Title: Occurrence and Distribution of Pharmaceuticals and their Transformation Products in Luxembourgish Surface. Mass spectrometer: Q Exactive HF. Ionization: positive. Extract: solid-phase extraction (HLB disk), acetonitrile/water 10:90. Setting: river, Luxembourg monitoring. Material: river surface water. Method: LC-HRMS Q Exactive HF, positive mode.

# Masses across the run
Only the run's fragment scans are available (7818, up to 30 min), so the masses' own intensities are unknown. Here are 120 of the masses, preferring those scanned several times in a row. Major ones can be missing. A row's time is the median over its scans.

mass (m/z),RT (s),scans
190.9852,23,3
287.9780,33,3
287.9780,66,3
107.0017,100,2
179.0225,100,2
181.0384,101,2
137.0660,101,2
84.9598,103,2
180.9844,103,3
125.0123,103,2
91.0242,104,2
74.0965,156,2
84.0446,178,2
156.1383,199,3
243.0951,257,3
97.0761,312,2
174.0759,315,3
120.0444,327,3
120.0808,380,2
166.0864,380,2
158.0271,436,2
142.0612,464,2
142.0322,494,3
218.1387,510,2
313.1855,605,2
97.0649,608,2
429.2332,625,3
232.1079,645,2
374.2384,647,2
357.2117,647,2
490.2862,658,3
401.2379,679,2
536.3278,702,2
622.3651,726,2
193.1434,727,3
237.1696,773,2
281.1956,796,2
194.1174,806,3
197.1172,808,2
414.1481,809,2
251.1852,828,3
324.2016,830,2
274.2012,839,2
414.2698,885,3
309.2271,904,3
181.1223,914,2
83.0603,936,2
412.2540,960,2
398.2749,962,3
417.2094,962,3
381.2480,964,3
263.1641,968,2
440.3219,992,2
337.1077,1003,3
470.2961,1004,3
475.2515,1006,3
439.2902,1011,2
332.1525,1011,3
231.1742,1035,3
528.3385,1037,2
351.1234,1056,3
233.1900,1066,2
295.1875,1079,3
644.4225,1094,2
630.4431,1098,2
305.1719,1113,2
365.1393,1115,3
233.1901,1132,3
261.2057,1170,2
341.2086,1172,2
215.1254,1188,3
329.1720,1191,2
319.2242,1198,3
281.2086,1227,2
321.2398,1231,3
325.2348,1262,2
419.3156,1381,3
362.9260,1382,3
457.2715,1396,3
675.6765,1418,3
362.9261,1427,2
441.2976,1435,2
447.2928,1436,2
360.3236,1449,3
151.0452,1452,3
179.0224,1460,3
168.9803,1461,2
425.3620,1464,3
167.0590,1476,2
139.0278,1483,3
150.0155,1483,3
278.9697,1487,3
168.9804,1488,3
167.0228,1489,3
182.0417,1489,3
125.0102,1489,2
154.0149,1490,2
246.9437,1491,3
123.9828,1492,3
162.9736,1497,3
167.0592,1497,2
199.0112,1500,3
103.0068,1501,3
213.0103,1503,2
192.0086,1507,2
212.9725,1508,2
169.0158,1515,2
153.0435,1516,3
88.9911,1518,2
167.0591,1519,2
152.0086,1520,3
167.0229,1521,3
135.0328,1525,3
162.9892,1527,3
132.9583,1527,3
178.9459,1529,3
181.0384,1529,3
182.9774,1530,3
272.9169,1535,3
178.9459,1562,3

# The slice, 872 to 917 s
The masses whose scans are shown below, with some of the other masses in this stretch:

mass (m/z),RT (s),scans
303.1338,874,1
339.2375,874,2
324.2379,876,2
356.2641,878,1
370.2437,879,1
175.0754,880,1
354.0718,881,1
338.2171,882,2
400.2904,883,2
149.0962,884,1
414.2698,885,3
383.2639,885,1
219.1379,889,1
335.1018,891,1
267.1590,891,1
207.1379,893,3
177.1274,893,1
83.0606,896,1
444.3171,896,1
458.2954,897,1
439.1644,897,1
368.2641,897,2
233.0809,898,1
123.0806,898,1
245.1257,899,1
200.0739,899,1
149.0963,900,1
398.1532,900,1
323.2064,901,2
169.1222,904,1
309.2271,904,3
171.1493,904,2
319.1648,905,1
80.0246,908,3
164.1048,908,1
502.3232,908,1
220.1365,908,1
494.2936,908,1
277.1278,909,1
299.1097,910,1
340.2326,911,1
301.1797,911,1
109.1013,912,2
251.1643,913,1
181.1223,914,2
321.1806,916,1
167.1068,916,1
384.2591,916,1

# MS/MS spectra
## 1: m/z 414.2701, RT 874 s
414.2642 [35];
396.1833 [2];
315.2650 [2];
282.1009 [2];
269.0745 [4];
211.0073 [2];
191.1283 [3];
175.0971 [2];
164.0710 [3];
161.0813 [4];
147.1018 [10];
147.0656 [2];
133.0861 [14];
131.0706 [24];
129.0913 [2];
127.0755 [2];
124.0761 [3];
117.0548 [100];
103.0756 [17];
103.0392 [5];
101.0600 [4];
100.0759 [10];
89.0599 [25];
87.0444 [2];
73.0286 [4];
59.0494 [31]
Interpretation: Ion C18H40NO9+, likely [M+NH4]+ of C18H36O9; structure open. (p = 0.93).
Chance of each structure for C18H36O9 [M+NH4]+: COC(=O)COCCOCCOCCOCCOCCOCCOC(C)C, p=19% | CCOCCOCCOCCOCCOCCOCCOCCC(=O)OC, p=8% | not listed, p=73%
Peak formulas, by exact mass: 147.1018 C7H15O3+ | 133.0861 C6H13O3+ | 131.0706 C6H11O3+ | 117.0548 C5H9O3+ | 103.0756 C5H11O2+ | 103.0392 C4H7O3+ | 101.0600 C5H9O2+ | 89.0599 C4H9O2+ | 73.0286 C3H5O2+ | 59.0494 C3H7O+

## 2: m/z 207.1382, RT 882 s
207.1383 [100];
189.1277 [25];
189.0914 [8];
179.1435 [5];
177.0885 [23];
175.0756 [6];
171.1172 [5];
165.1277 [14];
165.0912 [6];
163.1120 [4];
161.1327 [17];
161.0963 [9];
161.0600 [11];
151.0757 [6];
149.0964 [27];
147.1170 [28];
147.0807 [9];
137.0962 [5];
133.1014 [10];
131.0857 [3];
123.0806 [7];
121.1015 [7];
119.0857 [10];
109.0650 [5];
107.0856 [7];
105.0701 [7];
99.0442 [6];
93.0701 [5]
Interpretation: Composition C13H19O2+; not identified further. (p = 1.00).
Peak formulas, by exact mass: 207.1383 C13H19O2+ precursor | 189.1277 C13H17O+ (loss of H2O) | 179.1435 C12H19O+ (loss of CO) | 171.1172 C13H15+ (loss of 2 H2O) | 165.1277 C11H17O+ (loss of C2H2O) | 165.0912 C10H13O2+ (loss of C3H6) | 163.1120 C11H15O+ (loss of C2H4O) | 161.1327 C12H17+ (loss of CH2O2) | 161.0963 C11H13O+ (loss of C2H6O) | 151.0757 C9H11O2+ (loss of C4H8) | 149.0964 C10H13O+ (loss of C3H6O) | 147.1170 C11H15+ (loss of C2H4O2) | 147.0807 C10H11O+ (loss of C3H8O) | 137.0962 C9H13O+ (loss of C4H6O) | 133.1014 C10H13+ (loss of C3H6O2) | 131.0857 C10H11+ (loss of C3H8O2) | 123.0806 C8H11O+ (loss of C5H8O) | 121.1015 C9H13+ (loss of C4H6O2) | 119.0857 C9H11+ (loss of C4H8O2) | 109.0650 C7H9O+ (loss of C6H10O) | 107.0856 C8H11+ | 105.0701 C8H9+ | 99.0442 C5H7O2+ | 93.0701 C7H9+

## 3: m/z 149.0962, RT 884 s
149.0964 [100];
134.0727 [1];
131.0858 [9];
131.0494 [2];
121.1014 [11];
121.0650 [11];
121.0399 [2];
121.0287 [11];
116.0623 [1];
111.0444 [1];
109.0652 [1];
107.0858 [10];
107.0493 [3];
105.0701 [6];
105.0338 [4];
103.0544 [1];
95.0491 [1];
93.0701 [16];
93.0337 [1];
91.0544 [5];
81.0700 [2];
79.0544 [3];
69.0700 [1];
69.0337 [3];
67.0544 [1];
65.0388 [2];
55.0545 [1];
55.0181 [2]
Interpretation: Composition C10H13O+; not identified further. (p = 1.00).
Peak formulas, by exact mass: 149.0964 C10H13O+ precursor | 131.0858 C10H11+ (loss of H2O) | 121.1014 C9H13+ (loss of CO) | 121.0650 C8H9O+ (loss of C2H4) | 109.0652 C7H9O+ (loss of C3H4) | 107.0858 C8H11+ (loss of C2H2O) | 107.0493 C7H7O+ (loss of C3H6) | 105.0701 C8H9+ (loss of C2H4O) | 105.0338 C7H5O+ (loss of C3H8) | 103.0544 C8H7+ (loss of C2H6O) | 95.0491 C6H7O+ (loss of C4H6) | 93.0701 C7H9+ (loss of C3H4O) | 93.0337 C6H5O+ (loss of C4H8) | 91.0544 C7H7+ (loss of C3H6O) | 81.0700 C6H9+ (loss of C4H4O) | 79.0544 C6H7+ (loss of C4H6O) | 69.0700 C5H9+ (loss of C5H4O) | 69.0337 C4H5O+ (loss of C6H8) | 67.0544 C5H7+ (loss of C5H6O) | 65.0388 C5H5+ (loss of C5H8O) | 55.0545 C4H7+ (loss of C6H6O) | 55.0181 C3H3O+ (loss of C7H10)

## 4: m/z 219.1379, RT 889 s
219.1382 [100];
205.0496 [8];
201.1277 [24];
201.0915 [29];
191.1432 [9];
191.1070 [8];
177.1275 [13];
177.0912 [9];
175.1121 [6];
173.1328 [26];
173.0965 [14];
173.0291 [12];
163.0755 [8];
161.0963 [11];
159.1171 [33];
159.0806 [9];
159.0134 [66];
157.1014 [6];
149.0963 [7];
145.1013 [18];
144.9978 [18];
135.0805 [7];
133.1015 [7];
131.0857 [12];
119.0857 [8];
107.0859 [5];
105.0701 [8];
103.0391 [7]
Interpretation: Composition C14H19O2+; not identified further. (p = 1.00).
Peak formulas, by exact mass: 219.1382 C14H19O2+ precursor | 201.1277 C14H17O+ (loss of H2O) | 191.1432 C13H19O+ (loss of CO) | 191.1070 C12H15O2+ (loss of C2H4) | 177.1275 C12H17O+ (loss of C2H2O) | 177.0912 C11H13O2+ (loss of C3H6) | 175.1121 C12H15O+ (loss of C2H4O) | 173.1328 C13H17+ (loss of CH2O2) | 173.0965 C12H13O+ (loss of C2H6O) | 163.0755 C10H11O2+ (loss of C4H8) | 161.0963 C11H13O+ (loss of C3H6O) | 159.1171 C12H15+ (loss of C2H4O2) | 159.0806 C11H11O+ (loss of C3H8O) | 157.1014 C12H13+ (loss of C2H6O2) | 149.0963 C10H13O+ (loss of C4H6O) | 145.1013 C11H13+ (loss of C3H6O2) | 135.0805 C9H11O+ (loss of C5H8O) | 133.1015 C10H13+ (loss of C4H6O2) | 131.0857 C10H11+ (loss of C4H8O2) | 119.0857 C9H11+ | 107.0859 C8H11+ | 105.0701 C8H9+

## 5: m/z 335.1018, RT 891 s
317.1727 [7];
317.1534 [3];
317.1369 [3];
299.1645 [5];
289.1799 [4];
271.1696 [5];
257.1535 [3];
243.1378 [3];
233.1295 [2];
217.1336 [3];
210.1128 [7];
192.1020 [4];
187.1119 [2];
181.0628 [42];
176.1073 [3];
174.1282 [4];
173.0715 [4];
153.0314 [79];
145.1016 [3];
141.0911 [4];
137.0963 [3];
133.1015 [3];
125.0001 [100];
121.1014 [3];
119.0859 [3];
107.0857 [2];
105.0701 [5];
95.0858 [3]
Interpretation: Tentatively 2-diethoxyphosphoryloxyethyl diethyl phosphate, CCOP(=O)(OCC)OCCOP(=O)(OCC)OCC (C10H24O8P2, [M+H]+). (p = 0.67).
Chance of each structure for C10H24O8P2 [M+H]+: 2-diethoxyphosphoryloxyethyl diethyl phosphate, CCOP(=O)(OCC)OCCOP(=O)(OCC)OCC, p=67% | not listed, p=33%
Peak formulas, by exact mass: 181.0628 C6H14O4P+ | 153.0314 C4H10O4P+ | 141.0911 C8H13O2+ | 125.0001 C2H6O4P+ | 105.0701 C8H9+

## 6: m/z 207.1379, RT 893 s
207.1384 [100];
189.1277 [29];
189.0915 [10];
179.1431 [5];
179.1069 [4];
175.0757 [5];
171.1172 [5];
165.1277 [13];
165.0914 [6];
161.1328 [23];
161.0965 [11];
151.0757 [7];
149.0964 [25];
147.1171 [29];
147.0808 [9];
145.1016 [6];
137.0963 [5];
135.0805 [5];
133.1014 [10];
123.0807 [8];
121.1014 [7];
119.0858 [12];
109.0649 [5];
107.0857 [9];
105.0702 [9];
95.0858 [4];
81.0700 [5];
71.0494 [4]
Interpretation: Ion C13H19O2+, likely [M+H]+ of C13H18O2; structure open. (p = 0.77).
Chance of each structure for C13H18O2 [M+H]+: 4-Oxo-b-ionone, CC(=O)C=CC1=C(C)C(=O)CCC1(C)C, p=7% | CC1=CCC2(O1)C(C)=CC(=O)CC2(C)C, p=6% | 3,5,5-trimethyl-4-[(E)-3-oxobut-1-enyl]cyclohex-3-en-1-one, CC(=O)C=CC1=C(C)CC(=O)CC1(C)C, p=5% | not listed, p=82%
Peak formulas, by exact mass: 207.1384 C13H19O2+ precursor | 189.1277 C13H17O+ (loss of H2O) | 179.1431 C12H19O+ (loss of CO) | 179.1069 C11H15O2+ (loss of C2H4) | 171.1172 C13H15+ (loss of 2 H2O) | 165.1277 C11H17O+ (loss of C2H2O) | 165.0914 C10H13O2+ (loss of C3H6) | 161.1328 C12H17+ (loss of CH2O2) | 161.0965 C11H13O+ (loss of C2H6O) | 151.0757 C9H11O2+ (loss of C4H8) | 149.0964 C10H13O+ (loss of C3H6O) | 147.1171 C11H15+ (loss of C2H4O2) | 147.0808 C10H11O+ (loss of C3H8O) | 145.1016 C11H13+ (loss of C2H6O2) | 137.0963 C9H13O+ (loss of C4H6O) | 135.0805 C9H11O+ (loss of C4H8O) | 133.1014 C10H13+ (loss of C3H6O2) | 123.0807 C8H11O+ (loss of C5H8O) | 121.1014 C9H13+ (loss of C4H6O2) | 119.0858 C9H11+ (loss of C4H8O2) | 109.0649 C7H9O+ (loss of C6H10O) | 107.0857 C8H11+ | 105.0702 C8H9+ | 95.0858 C7H11+ | 81.0700 C6H9+ | 71.0494 C4H7O+

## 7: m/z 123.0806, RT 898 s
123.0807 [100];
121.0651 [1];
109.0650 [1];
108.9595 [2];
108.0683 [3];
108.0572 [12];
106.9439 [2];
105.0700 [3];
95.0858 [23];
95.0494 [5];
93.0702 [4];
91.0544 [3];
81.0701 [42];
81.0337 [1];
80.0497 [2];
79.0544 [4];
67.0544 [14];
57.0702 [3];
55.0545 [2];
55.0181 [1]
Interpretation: Composition C8H11O+; not identified further. (p = 1.00). Likely class: Phenols.
Peak formulas, by exact mass: 123.0807 C8H11O+ precursor | 108.0572 C7H8O+• | 105.0700 C8H9+ (loss of H2O) | 95.0858 C7H11+ (loss of CO) | 95.0494 C6H7O+ (loss of C2H4) | 93.0702 C7H9+ (loss of CH2O) | 91.0544 C7H7+ (loss of CH4O) | 81.0701 C6H9+ (loss of C2H2O) | 79.0544 C6H7+ (loss of C2H4O) | 67.0544 C5H7+ (loss of C3H4O) | 57.0702 C4H9+ (loss of C4H2O) | 55.0545 C4H7+ (loss of C4H4O)

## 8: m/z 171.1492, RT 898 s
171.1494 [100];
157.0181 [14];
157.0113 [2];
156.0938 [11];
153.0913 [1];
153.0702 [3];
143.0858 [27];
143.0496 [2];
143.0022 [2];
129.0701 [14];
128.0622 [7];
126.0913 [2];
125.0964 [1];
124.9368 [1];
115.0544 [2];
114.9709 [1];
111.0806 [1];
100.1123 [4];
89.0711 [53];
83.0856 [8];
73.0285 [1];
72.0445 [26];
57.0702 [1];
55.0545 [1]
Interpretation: Ion C9H19N2O+, likely [M+H]+ of C9H18N2O; structure open. (p = 0.95).
Chance of each structure for C9H18N2O [M+H]+: 3-Cyclohexyl-1,1-dimethylurea, CN(C)C(=O)NC1CCCCC1, p=31% | not listed, p=69%
Peak formulas, by exact mass: 171.1494 C9H19N2O+ precursor | 100.1123 C6H14N+ (loss of C3H5NO) | 89.0711 C3H9N2O+ (loss of C6H10) | 83.0856 C6H11+ (loss of C3H8N2O) | 72.0445 C3H6NO+ (loss of C6H13N)

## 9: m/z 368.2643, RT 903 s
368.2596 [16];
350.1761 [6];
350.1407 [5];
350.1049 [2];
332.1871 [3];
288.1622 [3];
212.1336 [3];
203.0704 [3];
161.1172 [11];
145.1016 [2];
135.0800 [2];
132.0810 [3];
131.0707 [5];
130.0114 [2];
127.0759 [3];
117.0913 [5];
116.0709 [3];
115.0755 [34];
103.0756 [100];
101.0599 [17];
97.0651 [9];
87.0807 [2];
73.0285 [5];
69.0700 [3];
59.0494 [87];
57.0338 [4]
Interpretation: Ion C17H38NO7+, likely [M+NH4]+ of C17H34O7; structure open. (p = 0.96).
Peak formulas, by exact mass: 161.1172 C8H17O3+ | 131.0707 C6H11O3+ | 117.0913 C6H13O2+ | 115.0755 C6H11O2+ | 103.0756 C5H11O2+ | 101.0599 C5H9O2+ | 97.0651 C6H9O+ | 73.0285 C3H5O2+ | 59.0494 C3H7O+

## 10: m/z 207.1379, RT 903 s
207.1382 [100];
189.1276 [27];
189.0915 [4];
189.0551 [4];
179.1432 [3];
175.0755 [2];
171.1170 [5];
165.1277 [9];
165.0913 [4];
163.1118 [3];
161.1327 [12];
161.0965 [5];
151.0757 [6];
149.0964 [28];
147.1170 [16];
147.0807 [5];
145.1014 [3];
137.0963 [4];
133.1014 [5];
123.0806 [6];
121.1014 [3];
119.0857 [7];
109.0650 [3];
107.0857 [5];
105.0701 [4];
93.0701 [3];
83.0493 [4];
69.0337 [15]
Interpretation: Ion C13H19O2+, likely [M+H]+ of C13H18O2; structure open. (p = 0.77).
Chance of each structure for C13H18O2 [M+H]+: 4-Oxo-b-ionone, CC(=O)C=CC1=C(C)C(=O)CCC1(C)C, p=7% | CC1=CCC2(O1)C(C)=CC(=O)CC2(C)C, p=6% | 3,5,5-trimethyl-4-[(E)-3-oxobut-1-enyl]cyclohex-3-en-1-one, CC(=O)C=CC1=C(C)CC(=O)CC1(C)C, p=5% | not listed, p=82%
Peak formulas, by exact mass: 207.1382 C13H19O2+ precursor | 189.1276 C13H17O+ (loss of H2O) | 179.1432 C12H19O+ (loss of CO) | 171.1170 C13H15+ (loss of 2 H2O) | 165.1277 C11H17O+ (loss of C2H2O) | 165.0913 C10H13O2+ (loss of C3H6) | 163.1118 C11H15O+ (loss of C2H4O) | 161.1327 C12H17+ (loss of CH2O2) | 161.0965 C11H13O+ (loss of C2H6O) | 151.0757 C9H11O2+ (loss of C4H8) | 149.0964 C10H13O+ (loss of C3H6O) | 147.1170 C11H15+ (loss of C2H4O2) | 147.0807 C10H11O+ (loss of C3H8O) | 145.1014 C11H13+ (loss of C2H6O2) | 137.0963 C9H13O+ (loss of C4H6O) | 133.1014 C10H13+ (loss of C3H6O2) | 123.0806 C8H11O+ (loss of C5H8O) | 121.1014 C9H13+ (loss of C4H6O2) | 119.0857 C9H11+ (loss of C4H8O2) | 109.0650 C7H9O+ (loss of C6H10O) | 107.0857 C8H11+ | 105.0701 C8H9+ | 93.0701 C7H9+ | 83.0493 C5H7O+ | 69.0337 C4H5O+

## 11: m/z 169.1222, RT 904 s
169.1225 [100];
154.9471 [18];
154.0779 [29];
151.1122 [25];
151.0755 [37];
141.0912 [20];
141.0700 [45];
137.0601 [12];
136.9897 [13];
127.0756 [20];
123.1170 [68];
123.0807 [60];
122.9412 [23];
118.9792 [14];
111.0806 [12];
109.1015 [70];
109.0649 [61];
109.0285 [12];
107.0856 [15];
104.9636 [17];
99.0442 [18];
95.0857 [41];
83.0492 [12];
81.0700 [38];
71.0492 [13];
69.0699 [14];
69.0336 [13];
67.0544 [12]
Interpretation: Ion C10H17O2+, likely [M+H]+ of C10H16O2; structure open. (p = 0.91).
Chance of each structure for C10H16O2 [M+H]+: Geranic acid, CC(C)=CCCC(C)=CC(=O)O, p=8% | jasmolactone, CC=CCCC1CCCC(=O)O1, p=8% | UNII-X12NB2ST6R, CCC=CCCC1CCC(=O)O1, p=5% | 1,2-campholide, CC12CCC(CC(=O)O1)C2(C)C, p=5% | not listed, p=74%
Peak formulas, by exact mass: 169.1225 C10H17O2+ precursor | 151.1122 C10H15O+ (loss of H2O) | 141.0912 C8H13O2+ (loss of C2H4) | 127.0756 C7H11O2+ (loss of C3H6) | 123.1170 C9H15+ (loss of CH2O2) | 123.0807 C8H11O+ (loss of C2H6O) | 111.0806 C7H11O+ (loss of C3H6O) | 109.1015 C8H13+ (loss of C2H4O2) | 109.0649 C7H9O+ (loss of C3H8O) | 107.0856 C8H11+ (loss of C2H6O2) | 99.0442 C5H7O2+ (loss of C5H10) | 95.0857 C7H11+ (loss of C3H6O2) | 83.0492 C5H7O+ (loss of C5H10O) | 81.0700 C6H9+ (loss of C4H8O2) | 71.0492 C4H7O+ (loss of C6H10O) | 69.0699 C5H9+ | 69.0336 C4H5O+ | 67.0544 C5H7+

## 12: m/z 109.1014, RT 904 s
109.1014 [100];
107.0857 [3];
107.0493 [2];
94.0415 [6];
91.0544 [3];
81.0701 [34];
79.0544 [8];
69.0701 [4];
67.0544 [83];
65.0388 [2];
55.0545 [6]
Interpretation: Composition C8H13+; not identified further. (p = 1.00).
Peak formulas, by exact mass: 109.1014 C8H13+ precursor | 81.0701 C6H9+ (loss of C2H4) | 79.0544 C6H7+ (loss of C2H6) | 69.0701 C5H9+ (loss of C3H4) | 67.0544 C5H7+ (loss of C3H6) | 55.0545 C4H7+ (loss of C4H6)

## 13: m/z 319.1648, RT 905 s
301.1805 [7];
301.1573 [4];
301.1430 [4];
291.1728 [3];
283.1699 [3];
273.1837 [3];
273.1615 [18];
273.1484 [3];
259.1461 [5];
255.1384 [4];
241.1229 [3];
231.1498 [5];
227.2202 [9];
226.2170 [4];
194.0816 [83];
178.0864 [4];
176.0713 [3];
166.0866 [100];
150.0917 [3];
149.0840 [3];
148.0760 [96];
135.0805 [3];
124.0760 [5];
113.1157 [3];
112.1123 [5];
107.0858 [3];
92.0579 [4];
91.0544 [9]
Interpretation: Ion C17H23N2O4+, likely [M+H]+ of C17H22N2O4; structure open. (p = 0.92).
Peak formulas, by exact mass: 231.1498 C14H19N2O+ (loss of C3H4O3) | 194.0816 C10H12NO3+ | 166.0866 C9H12NO2+ | 148.0760 C9H10NO+ | 124.0760 C7H10NO+ | 112.1123 C7H14N+ | 91.0544 C7H7+

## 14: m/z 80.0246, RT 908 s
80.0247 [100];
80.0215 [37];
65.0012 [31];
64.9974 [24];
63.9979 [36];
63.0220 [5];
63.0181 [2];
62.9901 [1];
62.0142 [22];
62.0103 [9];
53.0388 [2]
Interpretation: Composition C2H7OS+; not identified further. The selected precursor is its M+1 isotope peak.

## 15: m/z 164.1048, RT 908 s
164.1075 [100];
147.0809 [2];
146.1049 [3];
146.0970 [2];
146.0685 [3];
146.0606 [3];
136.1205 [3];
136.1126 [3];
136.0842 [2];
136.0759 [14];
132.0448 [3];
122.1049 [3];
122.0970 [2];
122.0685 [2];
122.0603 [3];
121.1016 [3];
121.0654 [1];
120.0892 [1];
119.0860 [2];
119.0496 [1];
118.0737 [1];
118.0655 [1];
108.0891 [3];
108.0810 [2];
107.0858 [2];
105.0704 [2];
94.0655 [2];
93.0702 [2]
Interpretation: Ion C10H14NO+, likely [M+H]+ of C10H13NO; structure open. (p = 0.83).
Peak formulas, by exact mass: 164.1075 C10H14NO+ precursor | 147.0809 C10H11O+ (loss of NH3) | 146.0970 C10H12N+ (loss of H2O) | 136.1126 C9H14N+ (loss of CO) | 136.0759 C8H10NO+ (loss of C2H4) | 122.0970 C8H12N+ (loss of C2H2O) | 122.0603 C7H8NO+ (loss of C3H6) | 121.1016 C9H13+ (loss of HNCO) | 121.0654 C8H9O+ (loss of C2H5N) | 119.0860 C9H11+ (loss of CH3NO) | 119.0496 C8H7O+ (loss of C2H7N) | 118.0655 C8H8N+ (loss of C2H6O) | 108.0810 C7H10N+ (loss of C3H4O) | 107.0858 C8H11+ (loss of C2H3NO) | 105.0704 C8H9+ (loss of C2H5NO) | 94.0655 C6H8N+ (loss of C4H6O) | 93.0702 C7H9+ (loss of C3H5NO)

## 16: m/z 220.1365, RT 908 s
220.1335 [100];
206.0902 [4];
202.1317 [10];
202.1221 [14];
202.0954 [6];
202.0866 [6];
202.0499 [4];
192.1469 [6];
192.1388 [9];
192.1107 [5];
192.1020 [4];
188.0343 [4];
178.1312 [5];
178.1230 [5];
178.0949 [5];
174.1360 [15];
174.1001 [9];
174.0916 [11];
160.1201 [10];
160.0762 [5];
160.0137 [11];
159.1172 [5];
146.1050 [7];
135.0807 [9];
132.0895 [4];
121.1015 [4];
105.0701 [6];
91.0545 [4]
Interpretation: Unassigned.

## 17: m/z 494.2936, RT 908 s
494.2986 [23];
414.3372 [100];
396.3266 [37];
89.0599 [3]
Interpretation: Ion formula probably C27H44NO5S+. (p = 0.74).
Peak formulas, by exact mass: 494.2986 C27H44NO5S+ precursor | 414.3372 C27H44NO2+ (loss of SO3) | 396.3266 C27H42NO+ (loss of H2O4S)

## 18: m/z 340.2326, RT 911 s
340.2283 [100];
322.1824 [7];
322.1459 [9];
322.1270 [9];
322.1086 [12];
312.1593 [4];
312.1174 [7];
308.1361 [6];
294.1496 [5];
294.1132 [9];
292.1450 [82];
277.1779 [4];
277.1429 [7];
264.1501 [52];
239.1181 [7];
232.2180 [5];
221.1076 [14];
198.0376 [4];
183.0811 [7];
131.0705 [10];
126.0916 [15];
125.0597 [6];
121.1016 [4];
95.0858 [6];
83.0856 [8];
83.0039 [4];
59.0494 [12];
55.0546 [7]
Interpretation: Small ions: 131.0705 C6H11O3+, 126.0916 C7H12NO+, 125.0597 C7H9O2+, 121.1016 C9H13+, 95.0858 C7H11+, 83.0856 C6H11+, 59.0494 C3H7O+, 55.0546 C4H7+.

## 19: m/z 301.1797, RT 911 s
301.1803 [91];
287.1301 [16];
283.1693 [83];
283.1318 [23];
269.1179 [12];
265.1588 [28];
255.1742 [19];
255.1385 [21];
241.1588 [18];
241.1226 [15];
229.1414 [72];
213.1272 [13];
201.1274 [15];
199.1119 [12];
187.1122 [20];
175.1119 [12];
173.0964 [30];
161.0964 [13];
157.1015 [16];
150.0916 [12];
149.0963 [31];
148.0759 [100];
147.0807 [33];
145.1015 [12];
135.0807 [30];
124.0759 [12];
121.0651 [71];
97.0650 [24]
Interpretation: Composition C19H25O3+; not identified further. (p = 1.00).
Peak formulas, by exact mass: 301.1803 C19H25O3+ precursor | 283.1693 C19H23O2+ (loss of H2O) | 265.1588 C19H21O+ (loss of 2 H2O) | 255.1742 C18H23O+ (loss of CH2O2) | 255.1385 C17H19O2+ (loss of C2H6O) | 241.1588 C17H21O+ (loss of C2H4O2) | 241.1226 C16H17O2+ (loss of C3H8O) | 213.1272 C15H17O+ (loss of C4H8O2) | 201.1274 C14H17O+ | 199.1119 C14H15O+ | 187.1122 C13H15O+ | 175.1119 C12H15O+ | 173.0964 C12H13O+ | 161.0964 C11H13O+ | 157.1015 C12H13+ | 149.0963 C10H13O+ | 147.0807 C10H11O+ | 145.1015 C11H13+ | 135.0807 C9H11O+ | 121.0651 C8H9O+ | 97.0650 C6H9O+

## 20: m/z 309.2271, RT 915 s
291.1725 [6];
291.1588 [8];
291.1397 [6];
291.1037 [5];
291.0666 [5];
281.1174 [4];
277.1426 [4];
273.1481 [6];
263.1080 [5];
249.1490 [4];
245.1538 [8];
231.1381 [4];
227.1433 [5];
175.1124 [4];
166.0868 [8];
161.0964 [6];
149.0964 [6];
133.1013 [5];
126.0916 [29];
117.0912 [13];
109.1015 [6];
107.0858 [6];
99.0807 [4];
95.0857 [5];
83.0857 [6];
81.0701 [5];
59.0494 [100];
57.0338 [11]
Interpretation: Ion C15H33O6+, likely [M+H]+ of C15H32O6; structure open. (p = 0.90). Likely class: Organooxygen compounds.
Peak formulas, by exact mass: 161.0964 C11H13O+ | 149.0964 C10H13O+ | 133.1013 C10H13+ | 117.0912 C6H13O2+ | 109.1015 C8H13+ | 107.0858 C8H11+ | 99.0807 C6H11O+ | 95.0857 C7H11+ | 83.0857 C6H11+ | 81.0701 C6H9+ | 59.0494 C3H7O+ | 57.0338 C3H5O+

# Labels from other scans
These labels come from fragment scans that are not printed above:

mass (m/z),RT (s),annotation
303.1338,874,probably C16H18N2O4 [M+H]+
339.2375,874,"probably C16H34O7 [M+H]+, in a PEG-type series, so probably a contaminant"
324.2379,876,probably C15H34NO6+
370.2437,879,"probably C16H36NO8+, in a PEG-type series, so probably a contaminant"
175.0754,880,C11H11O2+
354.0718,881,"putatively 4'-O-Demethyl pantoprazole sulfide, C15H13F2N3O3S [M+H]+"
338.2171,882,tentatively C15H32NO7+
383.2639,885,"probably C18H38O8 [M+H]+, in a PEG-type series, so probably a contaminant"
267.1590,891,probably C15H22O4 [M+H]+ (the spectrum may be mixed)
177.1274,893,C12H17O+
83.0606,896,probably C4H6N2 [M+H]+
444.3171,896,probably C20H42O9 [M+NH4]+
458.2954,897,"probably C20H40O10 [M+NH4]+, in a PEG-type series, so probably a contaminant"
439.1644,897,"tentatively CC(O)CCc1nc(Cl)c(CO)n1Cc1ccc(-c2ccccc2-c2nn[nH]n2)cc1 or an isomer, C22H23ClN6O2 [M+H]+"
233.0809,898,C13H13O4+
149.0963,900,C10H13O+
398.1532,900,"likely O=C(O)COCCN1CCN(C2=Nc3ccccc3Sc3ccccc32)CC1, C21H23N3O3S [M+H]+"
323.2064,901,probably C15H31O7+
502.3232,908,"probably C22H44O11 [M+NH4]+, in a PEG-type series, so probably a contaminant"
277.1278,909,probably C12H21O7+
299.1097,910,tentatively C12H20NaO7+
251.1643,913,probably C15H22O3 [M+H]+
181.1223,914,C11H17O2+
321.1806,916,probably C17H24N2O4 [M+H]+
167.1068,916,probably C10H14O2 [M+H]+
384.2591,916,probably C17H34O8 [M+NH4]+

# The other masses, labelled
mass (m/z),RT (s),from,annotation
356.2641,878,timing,"probably [M+NH4]+ of the molecule that gives 339.2375 (C16H34O7), in a PEG-type series, so probably a contaminant"
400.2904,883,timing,"probably [M+NH4]+ of the molecule that gives 383.2639 (C18H38O8), in a PEG-type series, so probably a contaminant"
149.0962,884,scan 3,C10H13O+
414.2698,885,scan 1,"probably C18H36O9 [M+NH4]+, in a PEG-type series, so probably a contaminant"
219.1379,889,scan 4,C14H19O2+
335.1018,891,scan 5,"tentatively 2-diethoxyphosphoryloxyethyl diethyl phosphate, C10H24O8P2 [M+H]+, usually a lab contaminant"
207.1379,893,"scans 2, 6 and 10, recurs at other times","probably C13H18O2 [M+H]+ (perhaps background, or a peak's tail)"
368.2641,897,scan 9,probably C17H34O7 [M+NH4]+
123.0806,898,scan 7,C8H11O+
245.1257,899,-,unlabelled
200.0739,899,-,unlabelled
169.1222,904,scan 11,probably C10H16O2 [M+H]+
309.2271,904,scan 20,probably C15H32O6 [M+H]+
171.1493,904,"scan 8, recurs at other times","probably C9H18N2O [M+H]+ (perhaps background, or a peak's tail)"
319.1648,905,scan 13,probably C17H22N2O4 [M+H]+
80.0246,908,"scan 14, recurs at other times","perhaps an isotope peak of C2H7OS+ (perhaps background, or a peak's tail)"
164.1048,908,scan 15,probably C10H13NO [M+H]+
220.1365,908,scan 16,unlabelled
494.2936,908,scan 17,tentatively C27H44NO5S+
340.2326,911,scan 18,unlabelled
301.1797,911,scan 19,C19H25O3+
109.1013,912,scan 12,C8H13+

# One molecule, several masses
- At 874 s, 2 masses probably come from one molecule, C16H34O7, in a PEG-type series, so probably a contaminant: 339.2375 [M+H]+ and 356.2641 [M+NH4]+.
- At 885 s, 2 masses probably come from one molecule, C18H38O8, in a PEG-type series, so probably a contaminant: 383.2639 [M+H]+ and 400.2904 [M+NH4]+.